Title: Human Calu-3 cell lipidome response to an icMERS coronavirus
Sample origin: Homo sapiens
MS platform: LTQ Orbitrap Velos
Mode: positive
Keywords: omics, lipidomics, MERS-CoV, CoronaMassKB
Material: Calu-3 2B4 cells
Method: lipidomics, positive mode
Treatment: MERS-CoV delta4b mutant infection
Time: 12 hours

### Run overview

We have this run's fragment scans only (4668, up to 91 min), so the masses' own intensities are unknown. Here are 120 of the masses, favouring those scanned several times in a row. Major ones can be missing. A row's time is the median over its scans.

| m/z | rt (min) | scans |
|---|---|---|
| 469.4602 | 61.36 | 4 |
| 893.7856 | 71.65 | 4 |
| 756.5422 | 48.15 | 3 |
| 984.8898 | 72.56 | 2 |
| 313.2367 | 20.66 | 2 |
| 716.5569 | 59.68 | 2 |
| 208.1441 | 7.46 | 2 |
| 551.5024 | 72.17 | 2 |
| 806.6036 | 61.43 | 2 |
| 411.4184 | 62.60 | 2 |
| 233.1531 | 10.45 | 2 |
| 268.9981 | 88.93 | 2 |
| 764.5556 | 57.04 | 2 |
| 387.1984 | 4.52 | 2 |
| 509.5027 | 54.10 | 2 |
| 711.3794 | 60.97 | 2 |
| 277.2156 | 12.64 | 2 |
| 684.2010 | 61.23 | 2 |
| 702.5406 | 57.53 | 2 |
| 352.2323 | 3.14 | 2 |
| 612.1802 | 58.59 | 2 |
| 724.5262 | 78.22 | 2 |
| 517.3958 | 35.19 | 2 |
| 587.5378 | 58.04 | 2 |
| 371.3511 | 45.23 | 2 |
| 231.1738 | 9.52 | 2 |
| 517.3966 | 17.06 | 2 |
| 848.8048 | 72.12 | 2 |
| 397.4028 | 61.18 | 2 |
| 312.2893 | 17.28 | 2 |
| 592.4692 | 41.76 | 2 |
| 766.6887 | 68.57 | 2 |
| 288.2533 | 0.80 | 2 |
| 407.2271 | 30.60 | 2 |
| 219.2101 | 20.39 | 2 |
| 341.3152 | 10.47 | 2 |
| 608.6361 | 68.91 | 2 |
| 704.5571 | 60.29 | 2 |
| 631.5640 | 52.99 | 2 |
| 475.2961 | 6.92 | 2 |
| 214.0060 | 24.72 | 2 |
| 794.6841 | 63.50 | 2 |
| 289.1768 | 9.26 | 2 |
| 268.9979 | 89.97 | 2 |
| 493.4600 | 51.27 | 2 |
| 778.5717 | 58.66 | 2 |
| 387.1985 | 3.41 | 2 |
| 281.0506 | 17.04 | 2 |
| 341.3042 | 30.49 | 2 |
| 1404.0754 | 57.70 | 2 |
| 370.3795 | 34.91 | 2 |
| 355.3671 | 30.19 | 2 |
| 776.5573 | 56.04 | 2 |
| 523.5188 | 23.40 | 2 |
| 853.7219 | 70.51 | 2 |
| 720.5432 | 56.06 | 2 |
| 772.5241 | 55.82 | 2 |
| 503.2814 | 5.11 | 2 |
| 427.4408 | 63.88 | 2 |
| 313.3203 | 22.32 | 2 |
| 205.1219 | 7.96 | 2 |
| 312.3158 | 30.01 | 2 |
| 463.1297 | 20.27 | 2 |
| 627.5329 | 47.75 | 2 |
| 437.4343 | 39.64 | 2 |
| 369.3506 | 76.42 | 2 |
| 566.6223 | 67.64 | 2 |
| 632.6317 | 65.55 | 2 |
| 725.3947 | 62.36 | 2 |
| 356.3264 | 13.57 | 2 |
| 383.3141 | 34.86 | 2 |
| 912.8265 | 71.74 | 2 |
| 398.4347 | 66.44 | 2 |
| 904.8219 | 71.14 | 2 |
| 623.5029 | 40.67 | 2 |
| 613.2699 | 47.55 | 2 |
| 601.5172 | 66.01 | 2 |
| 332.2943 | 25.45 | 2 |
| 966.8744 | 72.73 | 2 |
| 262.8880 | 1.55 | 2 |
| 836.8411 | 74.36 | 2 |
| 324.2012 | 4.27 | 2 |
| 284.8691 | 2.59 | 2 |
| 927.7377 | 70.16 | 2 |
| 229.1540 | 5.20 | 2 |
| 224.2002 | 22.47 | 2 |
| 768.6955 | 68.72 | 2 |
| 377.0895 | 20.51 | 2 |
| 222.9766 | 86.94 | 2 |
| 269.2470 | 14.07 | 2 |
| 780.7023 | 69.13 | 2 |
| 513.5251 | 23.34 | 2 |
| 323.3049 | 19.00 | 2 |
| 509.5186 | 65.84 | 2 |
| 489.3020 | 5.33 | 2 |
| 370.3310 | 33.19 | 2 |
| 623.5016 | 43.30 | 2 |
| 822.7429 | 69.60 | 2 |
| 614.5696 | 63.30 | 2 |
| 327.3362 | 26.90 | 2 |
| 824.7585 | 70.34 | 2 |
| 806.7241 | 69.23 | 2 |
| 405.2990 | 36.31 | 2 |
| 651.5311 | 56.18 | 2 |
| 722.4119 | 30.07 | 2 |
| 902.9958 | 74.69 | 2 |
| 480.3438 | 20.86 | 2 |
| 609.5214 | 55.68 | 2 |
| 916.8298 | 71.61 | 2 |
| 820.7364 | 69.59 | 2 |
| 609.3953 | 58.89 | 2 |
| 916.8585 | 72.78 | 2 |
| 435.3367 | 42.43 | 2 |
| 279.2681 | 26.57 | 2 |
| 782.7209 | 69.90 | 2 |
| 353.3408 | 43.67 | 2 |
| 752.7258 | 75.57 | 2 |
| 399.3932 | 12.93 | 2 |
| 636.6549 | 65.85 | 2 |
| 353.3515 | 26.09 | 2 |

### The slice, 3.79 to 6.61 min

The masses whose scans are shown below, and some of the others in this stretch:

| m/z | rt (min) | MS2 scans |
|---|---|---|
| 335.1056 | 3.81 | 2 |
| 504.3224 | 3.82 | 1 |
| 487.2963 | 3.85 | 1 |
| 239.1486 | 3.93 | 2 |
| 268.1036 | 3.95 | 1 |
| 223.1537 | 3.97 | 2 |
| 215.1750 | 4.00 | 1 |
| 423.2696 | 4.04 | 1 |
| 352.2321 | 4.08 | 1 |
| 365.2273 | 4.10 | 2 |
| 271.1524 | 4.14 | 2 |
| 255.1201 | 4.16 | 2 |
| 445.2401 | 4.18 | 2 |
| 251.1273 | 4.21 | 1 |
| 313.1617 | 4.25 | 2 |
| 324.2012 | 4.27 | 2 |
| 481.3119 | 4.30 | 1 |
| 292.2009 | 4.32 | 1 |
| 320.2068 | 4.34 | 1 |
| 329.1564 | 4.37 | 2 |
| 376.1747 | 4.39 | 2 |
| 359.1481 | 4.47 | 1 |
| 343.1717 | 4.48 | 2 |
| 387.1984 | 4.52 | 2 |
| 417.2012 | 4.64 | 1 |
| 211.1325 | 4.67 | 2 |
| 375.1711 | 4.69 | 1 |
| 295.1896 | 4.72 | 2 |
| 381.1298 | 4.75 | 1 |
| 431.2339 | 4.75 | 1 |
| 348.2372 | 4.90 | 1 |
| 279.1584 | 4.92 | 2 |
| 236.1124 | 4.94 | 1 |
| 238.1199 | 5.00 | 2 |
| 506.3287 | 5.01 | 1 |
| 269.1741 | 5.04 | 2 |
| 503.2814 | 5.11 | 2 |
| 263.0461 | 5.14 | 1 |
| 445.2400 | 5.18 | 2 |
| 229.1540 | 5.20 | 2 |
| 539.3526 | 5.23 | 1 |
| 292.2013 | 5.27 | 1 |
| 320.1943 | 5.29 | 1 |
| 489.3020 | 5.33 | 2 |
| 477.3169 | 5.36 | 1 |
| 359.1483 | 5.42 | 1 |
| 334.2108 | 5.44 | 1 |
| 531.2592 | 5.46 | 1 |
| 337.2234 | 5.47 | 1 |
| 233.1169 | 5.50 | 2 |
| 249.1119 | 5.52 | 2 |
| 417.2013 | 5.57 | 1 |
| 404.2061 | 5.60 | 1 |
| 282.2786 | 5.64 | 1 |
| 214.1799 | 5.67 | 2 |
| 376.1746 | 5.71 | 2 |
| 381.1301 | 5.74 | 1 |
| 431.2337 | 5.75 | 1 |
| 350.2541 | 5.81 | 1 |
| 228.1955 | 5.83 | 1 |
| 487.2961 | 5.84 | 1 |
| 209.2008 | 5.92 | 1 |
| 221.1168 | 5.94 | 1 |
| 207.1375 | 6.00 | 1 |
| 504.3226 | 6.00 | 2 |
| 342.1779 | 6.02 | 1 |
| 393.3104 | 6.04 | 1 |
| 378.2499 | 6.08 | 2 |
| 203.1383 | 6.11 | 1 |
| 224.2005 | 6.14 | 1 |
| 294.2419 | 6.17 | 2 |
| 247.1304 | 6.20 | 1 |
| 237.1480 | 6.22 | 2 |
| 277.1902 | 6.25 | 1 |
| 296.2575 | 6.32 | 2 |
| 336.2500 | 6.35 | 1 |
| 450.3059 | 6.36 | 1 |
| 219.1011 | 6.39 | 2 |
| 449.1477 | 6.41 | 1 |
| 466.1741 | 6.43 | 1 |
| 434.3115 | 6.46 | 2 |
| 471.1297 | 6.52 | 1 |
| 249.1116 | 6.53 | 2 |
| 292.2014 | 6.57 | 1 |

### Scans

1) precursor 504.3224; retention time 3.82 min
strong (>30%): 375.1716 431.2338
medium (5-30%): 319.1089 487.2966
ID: Best ion formula, uncertain: C29H47NO4P+. Confidence 0.59.
Assigned peaks:
319.1089 C17H20O4P+
375.1716 C21H28O4P+
431.2338 C25H36O4P+
487.2966 C29H44O4P+
Possible structures for C29H43O4P [M+NH4]+ (probability):
CC(C)(C)c1cc2c(c(C(C)(C)C)c1)OP(=O)(O)Oc1c(cc(C(C)(C)C)cc1C(C)(C)C)C2 47%
something else 53%

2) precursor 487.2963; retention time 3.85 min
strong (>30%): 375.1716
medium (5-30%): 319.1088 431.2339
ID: [M+H]+ of C29H43O4P; best candidate, uncertain: CC(C)(C)c1cc2c(c(C(C)(C)C)c1)OP(=O)(O)Oc1c(cc(C(C)(C)C)cc1C(C)(C)C)C2. Confidence 0.52. Likely class: Organic phosphoric acids and derivatives.
Assigned peaks:
319.1088 C17H20O4P+
375.1716 C21H28O4P+
431.2339 C25H36O4P+
Possible structures for C29H43O4P [M+H]+ (probability):
CC(C)(C)c1cc2c(c(C(C)(C)C)c1)OP(=O)(O)Oc1c(cc(C(C)(C)C)cc1C(C)(C)C)C2 52%
something else 48%

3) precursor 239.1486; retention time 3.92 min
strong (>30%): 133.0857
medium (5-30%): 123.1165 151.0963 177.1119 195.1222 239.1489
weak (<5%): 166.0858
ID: [M+H]+ of C10H22O6: pentaethylene glycol, OCCOCCOCCOCCOCCO, or an isomer much like it. Confidence 0.93. Likely class: Organooxygen compounds.
Assigned peaks:
123.1165 C9H15+
133.0857 C6H13O3+
151.0963 C6H15O4+
177.1119 C8H17O4+
195.1222 C8H19O5+
239.1489 C10H23O6+ precursor
Possible structures for C10H22O6 [M+H]+ (probability):
pentaethylene glycol, OCCOCCOCCOCCOCCO 46%
something else 54%

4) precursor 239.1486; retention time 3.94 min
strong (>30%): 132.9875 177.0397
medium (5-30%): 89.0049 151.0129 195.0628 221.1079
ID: Ion formula C10H23O6+; adduct and structure open. This scan alone may not settle the call. Some main peaks are unassigned, so the spectrum may be mixed.

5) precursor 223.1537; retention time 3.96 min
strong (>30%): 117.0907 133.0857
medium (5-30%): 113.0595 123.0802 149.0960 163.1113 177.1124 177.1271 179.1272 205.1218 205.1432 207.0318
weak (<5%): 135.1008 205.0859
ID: Ion formula C10H23O5+; adduct and structure open. Confidence 0.97. Likely class: Organooxygen compounds.
Assigned peaks:
113.0595 C6H9O2+
117.0907 C6H13O2+
123.0802 C8H11O+
133.0857 C6H13O3+
135.1008 C6H15O3+
177.1124 C8H17O4+
179.1272 C8H19O4+
205.1432 C10H21O4+

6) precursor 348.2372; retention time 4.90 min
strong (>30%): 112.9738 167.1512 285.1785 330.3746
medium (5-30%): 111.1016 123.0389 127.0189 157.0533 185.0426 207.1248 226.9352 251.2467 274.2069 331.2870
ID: Best ion formula, uncertain: C17H34NO6+. This scan alone may not settle the call. Some main peaks are unassigned, so the spectrum may be mixed.

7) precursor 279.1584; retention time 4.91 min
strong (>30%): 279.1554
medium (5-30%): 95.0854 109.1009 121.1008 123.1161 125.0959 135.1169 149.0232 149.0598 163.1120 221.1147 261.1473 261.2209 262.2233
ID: Ion formula C16H23O4+; adduct and structure open. Confidence 1.00.
Assigned peaks:
95.0854 C7H11+
109.1009 C8H13+
121.1008 C9H13+
123.1161 C9H15+
125.0959 C8H13O+
135.1169 C10H15+
149.0232 C8H5O3+
149.0598 C9H9O2+
163.1120 C11H15O+
261.1473 C16H21O3+
279.1554 C16H23O4+ precursor
Possible structures for C16H22O4 [M+H]+ (probability):
Dibutyl phthalate, CCCCOC(=O)c1ccccc1C(=O)OCCCC 15%
something else 85%

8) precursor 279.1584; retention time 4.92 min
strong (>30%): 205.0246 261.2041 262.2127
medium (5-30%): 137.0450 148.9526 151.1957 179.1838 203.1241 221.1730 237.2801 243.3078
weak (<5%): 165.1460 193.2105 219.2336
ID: Ion formula C16H23O4+; adduct and structure open. This scan alone may not settle the call. Some main peaks are unassigned, so the spectrum may be mixed.

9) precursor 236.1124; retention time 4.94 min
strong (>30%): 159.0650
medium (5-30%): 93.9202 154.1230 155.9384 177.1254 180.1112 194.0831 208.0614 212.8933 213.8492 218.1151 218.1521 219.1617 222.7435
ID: Best ion formula, uncertain: C9H18NO6+. This scan alone may not settle the call.

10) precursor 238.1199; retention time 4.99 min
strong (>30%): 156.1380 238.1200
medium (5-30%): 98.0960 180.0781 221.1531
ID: Ion formula C11H21KNO2+; adduct and structure open. This ion alone may not settle the call. Confidence 0.90.
Assigned peaks:
98.0960 C6H12N+
156.1380 C9H18NO+
180.0781 C8H15KNO+
238.1200 C11H21KNO2+ precursor

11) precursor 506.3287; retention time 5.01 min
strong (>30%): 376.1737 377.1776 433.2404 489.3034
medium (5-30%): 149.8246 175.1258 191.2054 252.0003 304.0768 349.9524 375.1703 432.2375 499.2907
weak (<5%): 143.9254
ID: Candidate ion formulas, none certain: C29H48NO4S+ 0.49. Mass differences fit NH3 to 489.3034.

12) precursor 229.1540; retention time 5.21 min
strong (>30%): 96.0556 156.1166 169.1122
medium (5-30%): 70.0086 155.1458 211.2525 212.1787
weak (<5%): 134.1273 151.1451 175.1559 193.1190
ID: Ion formula C11H21N2O3+; adduct and structure open. This scan alone may not settle the call. Some main peaks are unassigned, so the spectrum may be mixed.

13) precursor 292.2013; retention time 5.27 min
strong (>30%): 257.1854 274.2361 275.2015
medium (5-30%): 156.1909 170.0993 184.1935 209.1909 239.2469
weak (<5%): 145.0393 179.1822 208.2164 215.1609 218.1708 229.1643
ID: Best ion formula, uncertain: C16H26N3O2+. This scan alone may not settle the call.

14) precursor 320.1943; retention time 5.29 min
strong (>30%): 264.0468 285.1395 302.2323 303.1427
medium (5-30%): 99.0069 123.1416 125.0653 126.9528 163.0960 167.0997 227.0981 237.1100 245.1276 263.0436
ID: Low-mass fragments fit 99.0069 C4H3O3+.

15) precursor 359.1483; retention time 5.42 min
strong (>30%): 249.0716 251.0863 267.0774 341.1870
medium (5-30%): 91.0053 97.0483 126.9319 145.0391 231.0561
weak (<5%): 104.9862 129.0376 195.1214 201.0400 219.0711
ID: Best ion formula, uncertain: C20H23O6+. This ion alone may not settle the call. Some main peaks are unassigned, so the spectrum may be mixed.

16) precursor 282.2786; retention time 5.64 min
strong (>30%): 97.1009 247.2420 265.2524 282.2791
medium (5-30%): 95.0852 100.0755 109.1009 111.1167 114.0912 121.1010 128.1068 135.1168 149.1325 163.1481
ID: FA 18:1 amide, C18H35NO, [M+H]+ (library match). Belongs to fatty acid amide.
Assigned peaks:
95.0852 C7H11+
97.1009 C7H13+
100.0755 C5H10NO+
109.1009 C8H13+
111.1167 C8H15+
114.0912 C6H12NO+
121.1010 C9H13+
128.1068 C7H14NO+
135.1168 C10H15+
149.1325 C11H17+
247.2420 C18H31+
265.2524 C18H33O+
282.2791 C18H36NO+ precursor

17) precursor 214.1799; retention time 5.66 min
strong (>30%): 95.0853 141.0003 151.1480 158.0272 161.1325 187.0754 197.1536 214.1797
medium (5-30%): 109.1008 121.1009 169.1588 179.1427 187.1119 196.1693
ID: Ion formula C12H24NO2+; adduct and structure open. Confidence 0.95.
Assigned peaks:
95.0853 C7H11+
109.1008 C8H13+
121.1009 C9H13+
151.1480 C11H19+
161.1325 C12H17+
169.1588 C11H21O+
179.1427 C12H19O+
196.1693 C12H22NO+
197.1536 C12H21O2+
214.1797 C12H24NO2+ precursor

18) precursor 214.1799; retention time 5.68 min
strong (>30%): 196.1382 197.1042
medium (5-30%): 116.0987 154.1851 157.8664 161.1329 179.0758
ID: Best ion formula, uncertain: C12H24NO2+. This scan alone may not settle the call. Some main peaks are unassigned, so the spectrum may be mixed.

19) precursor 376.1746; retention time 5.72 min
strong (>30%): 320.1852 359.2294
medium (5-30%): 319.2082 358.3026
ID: Best ion formula, uncertain: C20H26NO6+. This scan alone may not settle the call. Some main peaks are unassigned, so the spectrum may be mixed.

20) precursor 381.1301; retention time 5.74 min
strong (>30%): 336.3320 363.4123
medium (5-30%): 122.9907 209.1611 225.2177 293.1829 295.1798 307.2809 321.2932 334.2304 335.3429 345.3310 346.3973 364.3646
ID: Best ion formula, uncertain: C20H22NaO6+. Some main peaks are unassigned, so the spectrum may be mixed.

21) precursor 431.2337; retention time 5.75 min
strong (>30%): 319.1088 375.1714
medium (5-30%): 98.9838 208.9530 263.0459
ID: Candidate ion formulas, none certain: C25H36O4P+ 0.36. Mass differences fit C4H8 to 375.1714.

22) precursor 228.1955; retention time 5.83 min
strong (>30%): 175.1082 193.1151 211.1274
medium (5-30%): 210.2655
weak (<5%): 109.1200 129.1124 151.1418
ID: Best ion formula, uncertain: C13H26NO2+. This scan alone may not settle the call. Some main peaks are unassigned, so the spectrum may be mixed.

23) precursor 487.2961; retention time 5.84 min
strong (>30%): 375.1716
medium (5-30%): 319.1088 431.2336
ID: [M+H]+ of C29H43O4P; best candidate, uncertain: CC(C)(C)c1cc2c(c(C(C)(C)C)c1)OP(=O)(O)Oc1c(cc(C(C)(C)C)cc1C(C)(C)C)C2. Confidence 0.54. Likely class: Organic phosphoric acids and derivatives.
Assigned peaks:
319.1088 C17H20O4P+
375.1716 C21H28O4P+
431.2336 C25H36O4P+
Possible structures for C29H43O4P [M+H]+ (probability):
CC(C)(C)c1cc2c(c(C(C)(C)C)c1)OP(=O)(O)Oc1c(cc(C(C)(C)C)cc1C(C)(C)C)C2 54%
CC(C)(C)c1ccc2c(C(C)(C)C)c1Cc1c(C(C)(C)C)ccc(c1C(C)(C)C)OP(=O)(O)O2 4%
COP1(=O)Oc2c(cc(C(C)(C)C)cc2C(C)(C)C)-c2cc(C(C)(C)C)cc(C(C)(C)C)c2O1 4%
CC(C)(C)c1cc2c(c(C(C)(C)C)c1)Cc1c(cc(C(C)(C)C)cc1C(C)(C)C)OP(=O)(O)O2 4%
something else 34%

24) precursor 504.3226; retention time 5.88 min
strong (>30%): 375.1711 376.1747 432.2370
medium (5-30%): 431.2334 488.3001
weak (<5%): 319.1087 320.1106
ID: Best ion formula, uncertain: C29H47NO4P+. This ion alone may not settle the call. Some main peaks are unassigned, so the spectrum may be mixed.

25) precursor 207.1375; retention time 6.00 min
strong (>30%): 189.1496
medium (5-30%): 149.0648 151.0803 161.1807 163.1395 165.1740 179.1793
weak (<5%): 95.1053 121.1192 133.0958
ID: Ion formula C13H19O2+; adduct and structure open. This scan alone may not settle the call. Some main peaks are unassigned, so the spectrum may be mixed.

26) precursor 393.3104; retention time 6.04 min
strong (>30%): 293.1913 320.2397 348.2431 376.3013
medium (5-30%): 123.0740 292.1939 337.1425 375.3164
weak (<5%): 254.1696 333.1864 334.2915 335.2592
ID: Best ion formula, uncertain: C23H41N2O3+. This scan alone may not settle the call. Some main peaks are unassigned, so the spectrum may be mixed.

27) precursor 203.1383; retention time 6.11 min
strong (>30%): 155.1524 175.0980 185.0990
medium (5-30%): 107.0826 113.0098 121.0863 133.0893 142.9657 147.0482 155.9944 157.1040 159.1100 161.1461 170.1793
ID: Best ion formula, uncertain: C9H19N2O3+. This scan alone may not settle the call. Some main peaks are unassigned, so the spectrum may be mixed.

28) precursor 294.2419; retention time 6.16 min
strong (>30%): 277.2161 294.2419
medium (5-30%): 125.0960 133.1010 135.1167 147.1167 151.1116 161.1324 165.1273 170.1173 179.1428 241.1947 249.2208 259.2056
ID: Ion formula C18H32NO2+; adduct and structure open. Confidence 1.00.
Assigned peaks:
125.0960 C8H13O+
133.1010 C10H13+
135.1167 C10H15+
147.1167 C11H15+
151.1116 C10H15O+
161.1324 C12H17+
165.1273 C11H17O+
170.1173 C9H16NO2+
179.1428 C12H19O+
241.1947 C18H25+
249.2208 C17H29O+
259.2056 C18H27O+
277.2161 C18H29O2+
294.2419 C18H32NO2+ precursor

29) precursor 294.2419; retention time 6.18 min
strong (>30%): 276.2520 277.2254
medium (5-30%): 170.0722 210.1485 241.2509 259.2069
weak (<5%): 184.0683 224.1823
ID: Best ion formula, uncertain: C18H32NO2+. Some main peaks are unassigned, so the spectrum may be mixed.

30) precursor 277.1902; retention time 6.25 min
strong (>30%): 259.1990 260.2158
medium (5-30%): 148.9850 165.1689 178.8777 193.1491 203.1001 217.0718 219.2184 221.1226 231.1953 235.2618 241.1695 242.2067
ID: Best ion formula, uncertain: C16H25N2O2+. This scan alone may not settle the call. Some main peaks are unassigned, so the spectrum may be mixed.

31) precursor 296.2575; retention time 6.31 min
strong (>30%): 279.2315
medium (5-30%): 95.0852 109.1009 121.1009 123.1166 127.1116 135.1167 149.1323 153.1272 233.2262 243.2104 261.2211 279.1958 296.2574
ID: Ion formula C18H34NO2+; adduct and structure open. Confidence 1.00.
Assigned peaks:
95.0852 C7H11+
109.1009 C8H13+
121.1009 C9H13+
123.1166 C9H15+
127.1116 C8H15O+
135.1167 C10H15+
149.1323 C11H17+
153.1272 C10H17O+
233.2262 C17H29+
243.2104 C18H27+
261.2211 C18H29O+
279.2315 C18H31O2+
296.2574 C18H34NO2+ precursor

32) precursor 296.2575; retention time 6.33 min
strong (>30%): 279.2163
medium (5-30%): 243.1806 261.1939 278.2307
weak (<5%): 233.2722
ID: Best ion formula, uncertain: C18H34NO2+. Some main peaks are unassigned, so the spectrum may be mixed.

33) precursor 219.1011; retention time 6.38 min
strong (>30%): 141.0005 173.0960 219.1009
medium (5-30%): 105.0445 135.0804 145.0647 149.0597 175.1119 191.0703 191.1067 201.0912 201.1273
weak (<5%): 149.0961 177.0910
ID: Ion formula C13H15O3+; adduct and structure open.

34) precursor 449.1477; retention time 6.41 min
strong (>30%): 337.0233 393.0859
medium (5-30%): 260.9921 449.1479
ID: Best ion formula, uncertain: C19H31O8P2+. This scan alone may not settle the call. Confidence 0.71.
Assigned peaks:
260.9921 C5H11O8P2+
337.0233 C11H15O8P2+
393.0859 C15H23O8P2+
449.1479 C19H31O8P2+ precursor
Possible structures for C19H30O8P2 [M+H]+ (probability):
CC(C)(C)c1ccc(OP2(=O)OCC3(COP(=O)(O)OC3)CO2)c(C(C)(C)C)c1 32%
something else 68%

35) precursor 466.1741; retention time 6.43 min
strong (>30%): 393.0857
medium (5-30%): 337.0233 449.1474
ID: Best ion formula, uncertain: C19H34NO8P2+. This ion alone may not settle the call. Confidence 0.62.
Assigned peaks:
337.0233 C11H15O8P2+
393.0857 C15H23O8P2+
449.1474 C19H31O8P2+

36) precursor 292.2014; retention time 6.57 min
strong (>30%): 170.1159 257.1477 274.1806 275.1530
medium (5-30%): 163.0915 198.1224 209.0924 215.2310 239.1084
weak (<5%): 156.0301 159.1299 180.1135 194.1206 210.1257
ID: Best ion formula, uncertain: C16H26N3O2+. This scan alone may not settle the call. Some main peaks are unassigned, so the spectrum may be mixed.

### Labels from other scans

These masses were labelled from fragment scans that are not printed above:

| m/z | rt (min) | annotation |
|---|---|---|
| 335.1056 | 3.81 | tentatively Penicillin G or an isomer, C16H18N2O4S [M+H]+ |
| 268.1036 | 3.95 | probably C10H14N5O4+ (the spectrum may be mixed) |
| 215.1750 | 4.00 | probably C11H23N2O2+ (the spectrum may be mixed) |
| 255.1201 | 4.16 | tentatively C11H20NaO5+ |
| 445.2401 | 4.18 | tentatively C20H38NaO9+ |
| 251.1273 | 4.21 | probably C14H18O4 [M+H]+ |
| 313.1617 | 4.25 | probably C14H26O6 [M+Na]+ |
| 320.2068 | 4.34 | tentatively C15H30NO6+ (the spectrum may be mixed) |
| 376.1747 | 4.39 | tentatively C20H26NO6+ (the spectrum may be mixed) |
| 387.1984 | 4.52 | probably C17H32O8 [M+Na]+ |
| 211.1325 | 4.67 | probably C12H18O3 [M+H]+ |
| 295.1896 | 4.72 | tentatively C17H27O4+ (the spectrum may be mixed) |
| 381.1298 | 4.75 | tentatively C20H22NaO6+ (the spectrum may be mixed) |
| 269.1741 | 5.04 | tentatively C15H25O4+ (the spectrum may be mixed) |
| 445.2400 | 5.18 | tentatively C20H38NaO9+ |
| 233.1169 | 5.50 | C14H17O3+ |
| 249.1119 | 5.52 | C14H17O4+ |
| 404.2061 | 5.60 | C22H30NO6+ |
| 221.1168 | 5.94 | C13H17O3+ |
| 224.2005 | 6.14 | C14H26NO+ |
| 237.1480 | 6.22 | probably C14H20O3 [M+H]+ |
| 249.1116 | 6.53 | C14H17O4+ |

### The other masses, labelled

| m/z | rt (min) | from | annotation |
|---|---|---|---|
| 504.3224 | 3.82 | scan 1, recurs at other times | tentatively C29H47NO4P+ (perhaps background, or a peak's tail) |
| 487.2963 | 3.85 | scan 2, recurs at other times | tentatively CC(C)(C)c1cc2c(c(C(C)(C)C)c1)OP(=O)(O)Oc1c(cc(C(C)(C)C)cc1C(C)(C)C)C2, C29H43O4P [M+H]+, usually a lab contaminant (perhaps background, or a peak's tail) |
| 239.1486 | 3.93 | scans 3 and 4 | pentaethylene glycol or an isomer, C10H22O6 [M+H]+, usually a lab contaminant |
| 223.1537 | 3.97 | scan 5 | C10H23O5+ |
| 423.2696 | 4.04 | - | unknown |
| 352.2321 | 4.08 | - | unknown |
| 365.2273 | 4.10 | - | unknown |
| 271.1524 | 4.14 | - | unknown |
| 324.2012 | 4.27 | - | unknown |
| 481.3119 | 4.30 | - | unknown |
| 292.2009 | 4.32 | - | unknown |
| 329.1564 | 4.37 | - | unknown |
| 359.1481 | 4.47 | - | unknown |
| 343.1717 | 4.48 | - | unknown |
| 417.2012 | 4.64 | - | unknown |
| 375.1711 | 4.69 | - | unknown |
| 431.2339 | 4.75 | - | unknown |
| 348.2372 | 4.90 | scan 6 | tentatively C17H34NO6+ (the spectrum may be mixed) |
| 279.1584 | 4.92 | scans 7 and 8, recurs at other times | C16H23O4+ (perhaps background, or a peak's tail) |
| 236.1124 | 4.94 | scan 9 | tentatively C9H18NO6+ |
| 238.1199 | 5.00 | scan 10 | probably C11H21KNO2+ |
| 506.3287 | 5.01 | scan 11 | unknown |
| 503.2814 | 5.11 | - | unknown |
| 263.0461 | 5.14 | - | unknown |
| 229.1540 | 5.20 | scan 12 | probably C11H21N2O3+ (the spectrum may be mixed) |
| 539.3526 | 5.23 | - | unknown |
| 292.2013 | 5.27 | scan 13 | tentatively C16H26N3O2+ |
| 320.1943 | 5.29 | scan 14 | unknown |
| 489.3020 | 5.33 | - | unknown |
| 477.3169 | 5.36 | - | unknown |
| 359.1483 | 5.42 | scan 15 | tentatively C20H23O6+ (the spectrum may be mixed) |
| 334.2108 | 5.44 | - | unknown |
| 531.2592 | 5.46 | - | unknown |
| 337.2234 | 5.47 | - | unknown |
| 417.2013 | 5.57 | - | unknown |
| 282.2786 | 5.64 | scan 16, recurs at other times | putatively FA 18:1 amide, C18H35NO [M+H]+, usually a lab contaminant (perhaps background, or a peak's tail) |
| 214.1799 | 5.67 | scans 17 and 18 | C12H24NO2+ |
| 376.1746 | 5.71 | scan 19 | tentatively C20H26NO6+ (the spectrum may be mixed) |
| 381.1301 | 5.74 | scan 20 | tentatively C20H22NaO6+ (the spectrum may be mixed) |
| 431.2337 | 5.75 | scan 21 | unknown |
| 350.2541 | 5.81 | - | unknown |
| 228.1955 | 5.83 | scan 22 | tentatively C13H26NO2+ (the spectrum may be mixed) |
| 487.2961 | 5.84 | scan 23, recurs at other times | tentatively CC(C)(C)c1cc2c(c(C(C)(C)C)c1)OP(=O)(O)Oc1c(cc(C(C)(C)C)cc1C(C)(C)C)C2, C29H43O4P [M+H]+, usually a lab contaminant (perhaps background, or a peak's tail) |
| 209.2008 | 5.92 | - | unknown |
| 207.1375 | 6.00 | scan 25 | probably C13H19O2+ (the spectrum may be mixed) |
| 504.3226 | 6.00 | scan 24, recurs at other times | tentatively C29H47NO4P+ (the spectrum may be mixed) (perhaps background, or a peak's tail) |
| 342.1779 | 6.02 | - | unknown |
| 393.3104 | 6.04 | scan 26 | tentatively C23H41N2O3+ (the spectrum may be mixed) |
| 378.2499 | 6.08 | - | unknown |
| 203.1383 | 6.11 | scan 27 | tentatively C9H19N2O3+ (the spectrum may be mixed) |
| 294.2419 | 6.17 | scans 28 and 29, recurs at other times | C18H32NO2+ (perhaps background, or a peak's tail) |
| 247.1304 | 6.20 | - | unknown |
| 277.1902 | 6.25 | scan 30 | tentatively C16H25N2O2+ (the spectrum may be mixed) |
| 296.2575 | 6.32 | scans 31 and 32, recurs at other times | C18H34NO2+ (perhaps background, or a peak's tail) |
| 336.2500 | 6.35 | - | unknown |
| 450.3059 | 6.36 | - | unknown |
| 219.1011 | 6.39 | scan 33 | probably C13H15O3+ |
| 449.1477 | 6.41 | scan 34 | tentatively C19H31O8P2+ |
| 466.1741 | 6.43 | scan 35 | tentatively C19H34NO8P2+ |
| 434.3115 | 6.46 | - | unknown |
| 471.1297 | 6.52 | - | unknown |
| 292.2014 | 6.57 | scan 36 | tentatively C16H26N3O2+ (the spectrum may be mixed) |